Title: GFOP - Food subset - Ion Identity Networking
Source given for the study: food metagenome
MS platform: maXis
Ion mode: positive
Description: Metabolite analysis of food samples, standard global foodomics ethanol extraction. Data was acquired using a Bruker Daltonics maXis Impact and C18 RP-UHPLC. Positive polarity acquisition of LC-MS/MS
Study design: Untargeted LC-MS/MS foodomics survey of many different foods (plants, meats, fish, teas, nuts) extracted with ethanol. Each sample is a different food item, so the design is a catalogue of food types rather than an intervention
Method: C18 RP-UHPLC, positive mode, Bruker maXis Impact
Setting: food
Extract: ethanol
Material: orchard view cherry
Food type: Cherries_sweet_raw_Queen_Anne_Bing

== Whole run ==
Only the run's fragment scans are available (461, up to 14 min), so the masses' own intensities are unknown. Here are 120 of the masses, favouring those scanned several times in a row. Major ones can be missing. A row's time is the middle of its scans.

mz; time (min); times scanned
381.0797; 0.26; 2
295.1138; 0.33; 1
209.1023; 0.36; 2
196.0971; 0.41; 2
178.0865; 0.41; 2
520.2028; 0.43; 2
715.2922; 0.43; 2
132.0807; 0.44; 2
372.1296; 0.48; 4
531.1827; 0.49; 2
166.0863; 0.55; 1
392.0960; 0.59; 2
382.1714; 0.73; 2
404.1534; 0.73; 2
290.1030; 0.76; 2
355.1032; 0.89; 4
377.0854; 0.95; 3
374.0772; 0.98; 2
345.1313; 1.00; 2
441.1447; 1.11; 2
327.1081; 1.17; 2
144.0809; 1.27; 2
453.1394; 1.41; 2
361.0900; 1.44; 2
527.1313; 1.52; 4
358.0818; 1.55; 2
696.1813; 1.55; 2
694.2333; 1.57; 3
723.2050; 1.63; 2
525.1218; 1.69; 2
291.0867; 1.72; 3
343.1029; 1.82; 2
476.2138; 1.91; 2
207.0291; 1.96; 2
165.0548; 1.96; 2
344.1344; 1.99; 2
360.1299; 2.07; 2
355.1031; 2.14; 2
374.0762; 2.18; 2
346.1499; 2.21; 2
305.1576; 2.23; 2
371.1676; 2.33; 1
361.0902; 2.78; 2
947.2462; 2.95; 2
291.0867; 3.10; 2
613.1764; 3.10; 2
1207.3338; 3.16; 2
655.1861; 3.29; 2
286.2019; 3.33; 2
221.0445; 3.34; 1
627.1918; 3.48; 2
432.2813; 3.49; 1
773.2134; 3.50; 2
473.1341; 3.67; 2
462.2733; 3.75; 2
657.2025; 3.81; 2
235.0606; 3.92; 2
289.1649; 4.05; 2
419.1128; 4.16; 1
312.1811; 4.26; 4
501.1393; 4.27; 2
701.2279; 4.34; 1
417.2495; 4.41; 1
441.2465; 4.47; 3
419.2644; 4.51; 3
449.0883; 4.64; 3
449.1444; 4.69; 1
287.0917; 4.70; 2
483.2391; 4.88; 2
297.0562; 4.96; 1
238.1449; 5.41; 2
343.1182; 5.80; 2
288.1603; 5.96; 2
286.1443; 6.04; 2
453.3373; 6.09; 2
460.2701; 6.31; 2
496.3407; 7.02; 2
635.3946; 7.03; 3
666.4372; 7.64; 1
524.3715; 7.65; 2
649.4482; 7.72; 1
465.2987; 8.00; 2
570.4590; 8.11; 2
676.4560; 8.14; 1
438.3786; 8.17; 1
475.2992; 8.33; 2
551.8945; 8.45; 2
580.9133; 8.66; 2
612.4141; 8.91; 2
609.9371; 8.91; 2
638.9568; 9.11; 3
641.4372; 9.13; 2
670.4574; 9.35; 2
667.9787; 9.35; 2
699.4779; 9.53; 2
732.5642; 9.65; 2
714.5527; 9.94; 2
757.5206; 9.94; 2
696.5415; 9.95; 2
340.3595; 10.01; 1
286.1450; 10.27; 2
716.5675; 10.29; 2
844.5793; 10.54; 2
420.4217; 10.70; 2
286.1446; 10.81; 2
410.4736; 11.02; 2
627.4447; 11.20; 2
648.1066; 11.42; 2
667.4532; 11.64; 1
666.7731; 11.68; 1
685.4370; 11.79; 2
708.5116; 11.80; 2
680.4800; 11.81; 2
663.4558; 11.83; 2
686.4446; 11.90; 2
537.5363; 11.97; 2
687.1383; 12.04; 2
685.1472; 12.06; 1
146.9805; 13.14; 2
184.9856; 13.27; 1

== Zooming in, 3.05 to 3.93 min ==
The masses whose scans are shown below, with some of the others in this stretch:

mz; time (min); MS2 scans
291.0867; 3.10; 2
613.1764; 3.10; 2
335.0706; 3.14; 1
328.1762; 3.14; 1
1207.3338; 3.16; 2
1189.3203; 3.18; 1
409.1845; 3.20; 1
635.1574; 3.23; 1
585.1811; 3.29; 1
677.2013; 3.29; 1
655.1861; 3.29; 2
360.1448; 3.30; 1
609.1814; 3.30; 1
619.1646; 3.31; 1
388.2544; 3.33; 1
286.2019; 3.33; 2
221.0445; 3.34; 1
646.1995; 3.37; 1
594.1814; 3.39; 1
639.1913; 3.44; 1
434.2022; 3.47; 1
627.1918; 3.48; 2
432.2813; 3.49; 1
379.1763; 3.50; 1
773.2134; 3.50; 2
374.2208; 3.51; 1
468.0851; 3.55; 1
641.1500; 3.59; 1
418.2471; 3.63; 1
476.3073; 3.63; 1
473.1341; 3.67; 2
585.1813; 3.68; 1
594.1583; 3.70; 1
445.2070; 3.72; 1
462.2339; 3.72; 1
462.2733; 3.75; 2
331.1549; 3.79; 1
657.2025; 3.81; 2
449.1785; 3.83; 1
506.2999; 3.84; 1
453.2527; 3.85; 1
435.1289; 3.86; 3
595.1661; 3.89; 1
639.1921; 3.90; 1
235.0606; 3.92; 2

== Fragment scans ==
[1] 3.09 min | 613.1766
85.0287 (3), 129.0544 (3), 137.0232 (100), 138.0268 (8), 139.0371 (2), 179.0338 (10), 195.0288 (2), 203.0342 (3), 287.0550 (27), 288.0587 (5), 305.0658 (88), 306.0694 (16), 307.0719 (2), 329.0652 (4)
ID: Ion formula C27H33O16+; adduct and structure open.
Peaks: 329.0652 = C17H13O7+ | 305.0658 = C15H13O7+ | 287.0550 = C15H11O6+ | 179.0338 = C9H7O4+ | 137.0232 = C7H5O3+

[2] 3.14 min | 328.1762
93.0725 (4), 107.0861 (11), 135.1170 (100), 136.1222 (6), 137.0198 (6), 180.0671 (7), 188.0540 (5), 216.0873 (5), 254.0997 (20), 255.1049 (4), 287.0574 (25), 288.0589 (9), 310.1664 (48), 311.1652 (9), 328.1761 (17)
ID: Precursor loses H2O to 310.1664. Tentative formulas, best first: C16H26NO6+, score 0.94. If right, neutral C16H25NO6, [M+H]+. If C16H26NO6+: assigned ions: 310.1664 C16H24NO5+, 216.0873 C9H14NO5+, 135.1170 C10H15+, 107.0861 C8H11+.

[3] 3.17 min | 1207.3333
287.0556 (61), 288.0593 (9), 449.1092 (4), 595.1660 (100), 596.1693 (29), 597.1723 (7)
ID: Best ion formula, uncertain: C54H63O31+. Another ion of the same compound would help confirm this. Much of the strong signal is not assigned to this ion.

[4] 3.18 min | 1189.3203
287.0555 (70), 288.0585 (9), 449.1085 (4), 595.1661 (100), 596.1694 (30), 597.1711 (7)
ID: Best ion formula, uncertain: C54H61O30+. Much of the strong signal is not assigned to this ion.

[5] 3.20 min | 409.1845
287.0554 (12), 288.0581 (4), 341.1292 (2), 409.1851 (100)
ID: Ion formula C19H30NaO8+; adduct and structure open. This scan alone may not settle the call.

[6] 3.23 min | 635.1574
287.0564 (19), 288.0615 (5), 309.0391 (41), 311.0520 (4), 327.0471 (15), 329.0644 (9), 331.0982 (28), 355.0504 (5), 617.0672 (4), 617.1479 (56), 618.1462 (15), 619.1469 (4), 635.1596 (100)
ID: C27H32NaO16+; most likely C27H32O16 as [M+Na]+. No structure assigned.
Peaks: 635.1596 = C27H32NaO16+ (precursor) | 617.1479 = C27H30NaO15+ | 355.0504 = C11H15O13+ | 327.0471 = C15H12NaO7+ | 311.0520 = C15H12NaO6+ | 309.0391 = C17H9O6+ | 287.0564 = C15H11O6+

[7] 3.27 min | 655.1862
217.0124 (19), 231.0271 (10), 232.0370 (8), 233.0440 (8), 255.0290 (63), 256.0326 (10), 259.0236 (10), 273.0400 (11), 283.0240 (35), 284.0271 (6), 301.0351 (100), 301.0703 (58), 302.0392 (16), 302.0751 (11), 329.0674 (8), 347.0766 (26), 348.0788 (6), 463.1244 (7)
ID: Best ion formula, uncertain: C29H35O17+.
Peaks: 463.1244 = C22H23O11+ | 347.0766 = C17H15O8+ | 301.0703 = C16H13O6+ | 301.0351 = C15H9O7+ | 273.0400 = C14H9O6+ | 259.0236 = C13H7O6+ | 233.0440 = C12H9O5+

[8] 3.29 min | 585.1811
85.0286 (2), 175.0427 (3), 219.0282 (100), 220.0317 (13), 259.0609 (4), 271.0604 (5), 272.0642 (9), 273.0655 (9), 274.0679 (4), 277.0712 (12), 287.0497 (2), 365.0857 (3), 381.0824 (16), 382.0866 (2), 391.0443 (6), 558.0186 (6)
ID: Best ion formula, uncertain: C26H33O15+.
Peaks: 381.0824 = C17H17O10+ | 277.0712 = C14H13O6+ | 271.0604 = C15H11O5+ | 219.0282 = C11H7O5+

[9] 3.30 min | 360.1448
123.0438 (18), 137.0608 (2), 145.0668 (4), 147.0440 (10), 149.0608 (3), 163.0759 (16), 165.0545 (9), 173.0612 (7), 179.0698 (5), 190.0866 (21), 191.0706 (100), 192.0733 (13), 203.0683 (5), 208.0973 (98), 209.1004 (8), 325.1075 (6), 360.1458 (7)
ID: C19H22NO6+; most likely C19H21NO6 as [M+H]+. No structure assigned. Likely class: Flavonoids.
Possible structures for C19H21NO6 [M+H]+ (probability): Oc1ccc(C2Oc3cc(O)c(C4CCCN4)c(O)c3CC2O)cc1O (in silico), p=0.12 | Oc1ccc(C2Oc3c(c(O)cc(O)c3C3CCCN3)CC2O)cc1O (in silico), p=0.03 | not listed, p=0.85
Peaks: 360.1458 = C19H22NO6+ (precursor) | 325.1075 = C19H17O5+ | 208.0973 = C11H14NO3+ | 191.0706 = C11H11O3+ | 190.0866 = C11H12NO2+ | 179.0698 = C10H11O3+ | 165.0545 = C9H9O3+ | 163.0759 = C10H11O2+ | 147.0440 = C9H7O2+ | 123.0438 = C7H7O2+

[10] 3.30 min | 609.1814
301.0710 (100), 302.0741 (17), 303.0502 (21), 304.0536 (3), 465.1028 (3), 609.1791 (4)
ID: C28H33O15+; most likely C28H33O15 as [M]+. No structure assigned. Likely class: Flavonoids.
Peaks: 609.1791 = C28H33O15+ (precursor) | 303.0502 = C15H11O7+ | 301.0710 = C16H13O6+

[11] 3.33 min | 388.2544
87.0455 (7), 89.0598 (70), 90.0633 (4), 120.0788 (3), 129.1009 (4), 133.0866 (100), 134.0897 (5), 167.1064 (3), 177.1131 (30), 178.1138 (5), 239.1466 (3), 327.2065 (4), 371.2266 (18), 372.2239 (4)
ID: Likely Octaethylene glycol, OCCOCCOCCOCCOCCOCCOCCOCCO (C16H34O9, [M+NH4]+). Likely class: Organooxygen compounds.
Possible structures for C16H34O9 [M+NH4]+ (probability): Octaethylene glycol, OCCOCCOCCOCCOCCOCCOCCOCCO, p=0.89 | not listed, p=0.11
Peaks: 372.2239 = C15H34NO9+ | 371.2266 = C16H35O9+ | 177.1131 = C8H17O4+ from *CCOCCOCCOCCO | 133.0866 = C6H13O3+ from *CCOCCOCCO | 89.0598 = C4H9O2+ from *CCOCCO

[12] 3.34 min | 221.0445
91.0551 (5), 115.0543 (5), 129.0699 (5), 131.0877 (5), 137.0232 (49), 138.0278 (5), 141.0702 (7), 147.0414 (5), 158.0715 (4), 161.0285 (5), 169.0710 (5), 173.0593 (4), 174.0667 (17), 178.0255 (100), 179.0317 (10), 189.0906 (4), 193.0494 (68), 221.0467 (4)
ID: Ion formula C11H9O5+; adduct and structure open.
Peaks: 221.0467 = C11H9O5+ (precursor) | 193.0494 = C10H9O4+ | 178.0255 = C9H6O4+• | 137.0232 = C7H5O3+ | 115.0543 = C9H7+ | 91.0551 = C7H7+

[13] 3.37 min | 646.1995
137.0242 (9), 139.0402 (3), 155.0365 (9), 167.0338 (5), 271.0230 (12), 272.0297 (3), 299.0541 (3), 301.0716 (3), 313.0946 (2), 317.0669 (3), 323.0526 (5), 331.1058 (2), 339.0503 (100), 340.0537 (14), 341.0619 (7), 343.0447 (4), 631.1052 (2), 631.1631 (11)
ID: Best ion formula, uncertain: C27H36NO17+.
Peaks: 343.0447 = C17H11O8+ | 339.0503 = C18H11O7+ | 167.0338 = C8H7O4+ | 137.0242 = C7H5O3+

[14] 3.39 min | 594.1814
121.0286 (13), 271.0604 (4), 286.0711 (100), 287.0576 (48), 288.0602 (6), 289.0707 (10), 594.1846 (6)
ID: Ion formula C27H32NO14+; adduct and structure open. Likely class: Flavonoids.
Peaks: 594.1846 = C27H32NO14+ (precursor) | 289.0707 = C15H13O6+ | 286.0711 = C15H12NO5+ | 121.0286 = C7H5O2+

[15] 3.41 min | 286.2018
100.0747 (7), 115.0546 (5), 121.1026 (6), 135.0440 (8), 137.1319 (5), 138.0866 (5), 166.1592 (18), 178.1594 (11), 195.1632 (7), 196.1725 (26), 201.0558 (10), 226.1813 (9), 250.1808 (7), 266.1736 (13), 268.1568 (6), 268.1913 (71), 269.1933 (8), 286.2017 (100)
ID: Best ion formula, uncertain: C15H28NO4+. The call may need more than this one scan.
Peaks: 286.2017 = C15H28NO4+ (precursor) | 268.1913 = C15H26NO3+ | 250.1808 = C15H24NO2+ | 226.1813 = C13H24NO2+ | 178.1594 = C12H20N+ | 166.1592 = C11H20N+ | 137.1319 = C10H17+ | 135.0440 = C8H7O2+ | 115.0546 = C9H7+

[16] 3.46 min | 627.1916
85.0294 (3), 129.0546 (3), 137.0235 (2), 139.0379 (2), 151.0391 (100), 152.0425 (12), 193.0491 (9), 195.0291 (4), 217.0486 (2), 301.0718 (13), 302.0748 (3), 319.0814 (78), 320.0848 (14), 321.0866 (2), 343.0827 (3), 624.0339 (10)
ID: C28H35O16+; most likely C28H34O16 as [M+H]+. No structure assigned. Likely class: Flavonoids.
Peaks: 319.0814 = C16H15O7+ | 301.0718 = C16H13O6+ | 195.0291 = C9H7O5+ | 193.0491 = C10H9O4+ | 151.0391 = C8H7O3+

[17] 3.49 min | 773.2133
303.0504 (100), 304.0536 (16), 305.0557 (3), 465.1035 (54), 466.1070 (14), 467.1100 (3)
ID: [M+H]+ of C33H40O21; a weak lead is CC1OC(OCC2OC(Oc3cc(O)c4c(=O)c(OC5OC(CO)C(O)C(O)C5O)c(-c5ccc(O)c(O)c5)oc4c3)C(O)C(O)C2O)C(O)C(O)C1O or something close to it. Likely class: Flavonoids.
Peaks: 465.1035 = C21H21O12+ | 303.0504 = C15H11O7+

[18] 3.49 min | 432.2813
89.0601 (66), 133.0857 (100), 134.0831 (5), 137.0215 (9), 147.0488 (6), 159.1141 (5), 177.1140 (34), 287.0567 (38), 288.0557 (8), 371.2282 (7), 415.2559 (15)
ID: Ion formula C18H42NO10+; adduct and structure open. Likely class: Organooxygen compounds.
Peaks: 415.2559 = C18H39O10+ | 371.2282 = C16H35O9+ | 177.1140 = C11H15NO+• | 133.0857 = C6H13O3+ | 89.0601 = C4H9O2+

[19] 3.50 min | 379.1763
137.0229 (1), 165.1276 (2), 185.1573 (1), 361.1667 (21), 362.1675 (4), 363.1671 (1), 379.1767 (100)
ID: By mass alone: 165.1276 C11H17O+. Tentative formulas, best first: C21H23N4O3+, score 0.24.

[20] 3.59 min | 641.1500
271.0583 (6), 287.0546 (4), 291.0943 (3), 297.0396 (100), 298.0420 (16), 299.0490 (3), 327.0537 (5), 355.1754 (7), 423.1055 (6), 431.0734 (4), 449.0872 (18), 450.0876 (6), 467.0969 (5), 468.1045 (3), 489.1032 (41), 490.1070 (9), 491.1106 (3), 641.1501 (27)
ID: Best ion formula, uncertain: C31H29O15+.
Peaks: 641.1501 = C31H29O15+ (precursor) | 489.1032 = C23H21O12+ | 467.0969 = C24H19O10+ | 449.0872 = C24H17O9+ | 297.0396 = C16H9O6+

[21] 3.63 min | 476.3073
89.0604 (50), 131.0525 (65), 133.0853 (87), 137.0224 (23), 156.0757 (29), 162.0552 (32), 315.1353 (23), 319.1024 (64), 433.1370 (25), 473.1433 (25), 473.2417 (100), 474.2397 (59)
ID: Best ion formula, uncertain: C20H46NO11+.

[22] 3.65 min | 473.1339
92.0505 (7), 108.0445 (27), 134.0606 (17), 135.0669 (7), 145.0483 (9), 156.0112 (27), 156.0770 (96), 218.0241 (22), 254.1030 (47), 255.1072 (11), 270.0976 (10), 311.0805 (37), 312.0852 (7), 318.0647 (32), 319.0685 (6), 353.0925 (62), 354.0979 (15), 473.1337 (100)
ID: C18H25N4O9S+; most likely C18H24N4O9S as [M+H]+. No structure assigned. Likely class: Benzene and substituted derivatives.
Possible structures for C18H24N4O9S [M+H]+ (probability): COc1cc(NS(=O)(=O)c2ccc(NC3OC(CO)C(O)C(O)C3O)cc2)nc(OC)n1 (in silico), p=0.18 | not listed, p=0.82
Peaks: 473.1337 = C18H25N4O9S+ (precursor) | 353.0925 = C14H17N4O5S+ | 318.0647 = C12H16NO7S+ | 311.0805 = C12H15N4O4S+ | 270.0976 = C12H16NO6+ | 254.1030 = C12H16NO5+ | 156.0770 = C6H10N3O2+ | 156.0112 = C6H6NO2S+ | 134.0606 = C8H8NO+ | 108.0445 = C6H6NO+ | 92.0505 = C6H6N+

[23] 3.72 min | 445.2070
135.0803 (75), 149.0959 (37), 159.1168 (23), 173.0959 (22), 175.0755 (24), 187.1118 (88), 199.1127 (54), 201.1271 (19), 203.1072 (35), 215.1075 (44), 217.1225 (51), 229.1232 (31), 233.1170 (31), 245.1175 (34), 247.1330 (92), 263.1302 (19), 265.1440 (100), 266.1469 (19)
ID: Level 3: C21H32O10 | [M+H]+ | CC(C=CC1(O)C2(C)COC1(C)CC(OC1OC(CO)C(O)C(O)C1O)C2)=CC(=O)O or isomer. Class: Lipids and lipid-like molecules / Prenol lipids.
Peaks: 265.1440 = C15H21O4+ | 247.1330 = C15H19O3+ | 229.1232 = C15H17O2+ | 217.1225 = C14H17O2+ | 201.1271 = C14H17O+ | 199.1127 = C14H15O+ | 187.1118 = C13H15O+ | 175.0755 = C11H11O2+ | 173.0959 = C12H13O+ | 159.1168 = C12H15+ | 149.0959 = C10H13O+ | 135.0803 = C9H11O+

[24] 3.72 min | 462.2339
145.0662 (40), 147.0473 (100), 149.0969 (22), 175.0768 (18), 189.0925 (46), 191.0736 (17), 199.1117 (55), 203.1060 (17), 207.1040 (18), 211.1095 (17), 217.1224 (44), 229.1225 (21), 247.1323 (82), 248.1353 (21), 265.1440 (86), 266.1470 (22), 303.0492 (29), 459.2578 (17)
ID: Appears at about the same time as scan 23, and together they fit one molecule, C21H32O10, as [M+H]+ there and [M+NH4]+ here. That would make the ion C21H36NO10+.

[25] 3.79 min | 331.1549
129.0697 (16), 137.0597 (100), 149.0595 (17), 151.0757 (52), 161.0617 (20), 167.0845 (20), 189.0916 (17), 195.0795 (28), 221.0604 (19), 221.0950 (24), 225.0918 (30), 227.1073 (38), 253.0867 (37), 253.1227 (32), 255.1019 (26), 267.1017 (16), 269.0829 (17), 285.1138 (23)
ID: Ion formula C19H23O5+; adduct and structure open.
Peaks: 267.1017 = C17H15O3+ | 255.1019 = C16H15O3+ | 253.1227 = C17H17O2+ | 253.0867 = C16H13O3+ | 227.1073 = C15H15O2+ | 225.0918 = C15H13O2+ | 189.0916 = C12H13O2+ | 151.0757 = C9H11O2+ | 149.0595 = C9H9O2+ | 137.0597 = C8H9O2+ | 129.0697 = C10H9+

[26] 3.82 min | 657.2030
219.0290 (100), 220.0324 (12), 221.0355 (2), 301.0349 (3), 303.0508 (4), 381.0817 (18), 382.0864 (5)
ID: C29H37O17+; most likely C29H36O17 as [M+H]+. No structure assigned.
Peaks: 381.0817 = C17H17O10+ | 303.0508 = C15H11O7+ | 219.0290 = C11H7O5+

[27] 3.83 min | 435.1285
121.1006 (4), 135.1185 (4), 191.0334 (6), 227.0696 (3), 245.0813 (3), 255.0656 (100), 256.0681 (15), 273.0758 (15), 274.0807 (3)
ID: C21H23O10+; most likely C21H22O10 as [M+H]+. No structure assigned.
Possible structures for C21H22O10 [M+H]+ (probability): O=C1c2c(O)cccc2C(OC2OC(CO)C(O)C(O)C2O)c2cc(CO)cc(O)c21, p=0.43 | not listed, p=0.57
Peaks: 273.0758 = C15H13O5+ | 255.0656 = C15H11O4+ | 191.0334 = C10H7O4+

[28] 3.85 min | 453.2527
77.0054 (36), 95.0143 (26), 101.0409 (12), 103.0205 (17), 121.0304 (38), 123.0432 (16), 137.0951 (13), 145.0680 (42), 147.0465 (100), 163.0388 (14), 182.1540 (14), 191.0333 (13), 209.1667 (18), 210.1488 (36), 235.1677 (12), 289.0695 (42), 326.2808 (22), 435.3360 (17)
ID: Unknown.

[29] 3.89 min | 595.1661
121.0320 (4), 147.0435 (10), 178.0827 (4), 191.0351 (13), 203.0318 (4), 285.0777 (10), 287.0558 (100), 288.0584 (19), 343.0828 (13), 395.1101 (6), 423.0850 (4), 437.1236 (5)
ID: [M]+ of C27H31O15; a weak lead is Cyanidin-3-O-rutinoside, CC1OC(OCC2OC(Oc3cc4c(O)cc(O)cc4[o+]c3-c3ccc(O)c(O)c3)C(O)C(O)C2O)C(O)C(O)C1O or something close to it. Likely class: Flavonoids.
Possible structures for C27H31O15 [M]+ (probability): Cyanidin-3-O-rutinoside, CC1OC(OCC2OC(Oc3cc4c(O)cc(O)cc4[o+]c3-c3ccc(O)c(O)c3)C(O)C(O)C2O)C(O)C(O)C1O, p=0.34 | not listed, p=0.66
Peaks: 437.1236 = C24H21O8+ | 343.0828 = C18H15O7+ | 287.0558 = C15H11O6+ | 147.0435 = C9H7O2+

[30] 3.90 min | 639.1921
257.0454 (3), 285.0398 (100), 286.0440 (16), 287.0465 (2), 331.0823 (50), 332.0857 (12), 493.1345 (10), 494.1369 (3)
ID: Likely Ombuoside, COc1cc(O)c2c(=O)c(OC3OC(COC4OC(C)C(O)C(O)C4O)C(O)C(O)C3O)c(-c3ccc(OC)c(O)c3)oc2c1 or a close isomer (C29H34O16, [M+H]+). Likely class: Flavonoids.
Peaks: 493.1345 = C23H25O12+ | 331.0823 = C17H15O7+ | 285.0398 = C15H9O6+

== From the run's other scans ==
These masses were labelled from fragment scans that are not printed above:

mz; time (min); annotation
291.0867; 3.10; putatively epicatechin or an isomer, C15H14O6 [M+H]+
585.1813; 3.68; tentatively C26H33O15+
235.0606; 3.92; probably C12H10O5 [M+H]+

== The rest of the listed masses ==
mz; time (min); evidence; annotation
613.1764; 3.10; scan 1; C27H33O16+
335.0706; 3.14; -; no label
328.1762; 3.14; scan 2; no label
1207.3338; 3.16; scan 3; tentatively C54H63O31+ (the spectrum may be mixed)
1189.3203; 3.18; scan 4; tentatively C54H61O30+ (the spectrum may be mixed)
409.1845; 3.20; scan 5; probably C19H30NaO8+
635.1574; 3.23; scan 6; probably C27H32O16 [M+Na]+
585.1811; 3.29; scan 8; tentatively C26H33O15+
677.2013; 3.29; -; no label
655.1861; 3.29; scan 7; tentatively C29H35O17+
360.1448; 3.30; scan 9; probably C19H21NO6 [M+H]+
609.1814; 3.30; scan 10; probably C28H33O15 [M]+
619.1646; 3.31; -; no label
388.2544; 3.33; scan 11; likely Octaethylene glycol, C16H34O9 [M+NH4]+, usually a lab contaminant
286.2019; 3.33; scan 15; tentatively C15H28NO4+
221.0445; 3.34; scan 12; C11H9O5+
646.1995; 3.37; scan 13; tentatively C27H36NO17+
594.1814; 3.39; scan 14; C27H32NO14+
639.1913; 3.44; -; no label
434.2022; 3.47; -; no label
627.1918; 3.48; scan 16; probably C28H34O16 [M+H]+
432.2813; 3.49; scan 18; C18H42NO10+
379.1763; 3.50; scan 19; no label
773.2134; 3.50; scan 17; tentatively CC1OC(OCC2OC(Oc3cc(O)c4c(=O)c(OC5OC(CO)C(O)C(O)C5O)c(-c5ccc(O)c(O)c5)oc4c3)C(O)C(O)C2O)C(O)C(O)C1O or an isomer, C33H40O21 [M+H]+
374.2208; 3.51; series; probably a PEG-type polymer or detergent, in a series with steps of C2H4O
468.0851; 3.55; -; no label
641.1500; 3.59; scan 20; tentatively C31H29O15+
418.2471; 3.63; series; probably a PEG-type polymer or detergent, in a series with steps of C2H4O
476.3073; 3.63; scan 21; tentatively C20H46NO11+
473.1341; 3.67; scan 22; probably C18H24N4O9S [M+H]+
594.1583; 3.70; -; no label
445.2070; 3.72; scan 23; tentatively CC(C=CC1(O)C2(C)COC1(C)CC(OC1OC(CO)C(O)C(O)C1O)C2)=CC(=O)O or an isomer, C21H32O10 [M+H]+
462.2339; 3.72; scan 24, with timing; probably [M+NH4]+ of the molecule that gives 445.2070 (C21H32O10)
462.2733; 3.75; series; probably a PEG-type polymer or detergent, in a series with steps of C2H4O
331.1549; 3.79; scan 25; C19H23O5+
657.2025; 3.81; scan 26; probably C29H36O17 [M+H]+
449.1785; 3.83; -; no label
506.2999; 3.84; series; probably a PEG-type polymer or detergent, in a series with steps of C2H4O
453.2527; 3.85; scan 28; no label
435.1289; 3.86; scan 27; probably C21H22O10 [M+H]+
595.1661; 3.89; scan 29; tentatively Cyanidin-3-O-rutinoside or an isomer, C27H31O15 [M]+
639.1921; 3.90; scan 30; likely Ombuoside or an isomer, C29H34O16 [M+H]+

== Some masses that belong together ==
- At 3.72 min, 2 masses probably come from one molecule, tentatively CC(C=CC1(O)C2(C)COC1(C)CC(OC1OC(CO)C(O)C(O)C1O)C2)=CC(=O)O or an isomer (C21H32O10): 445.2070 [M+H]+ and 462.2339 [M+NH4]+.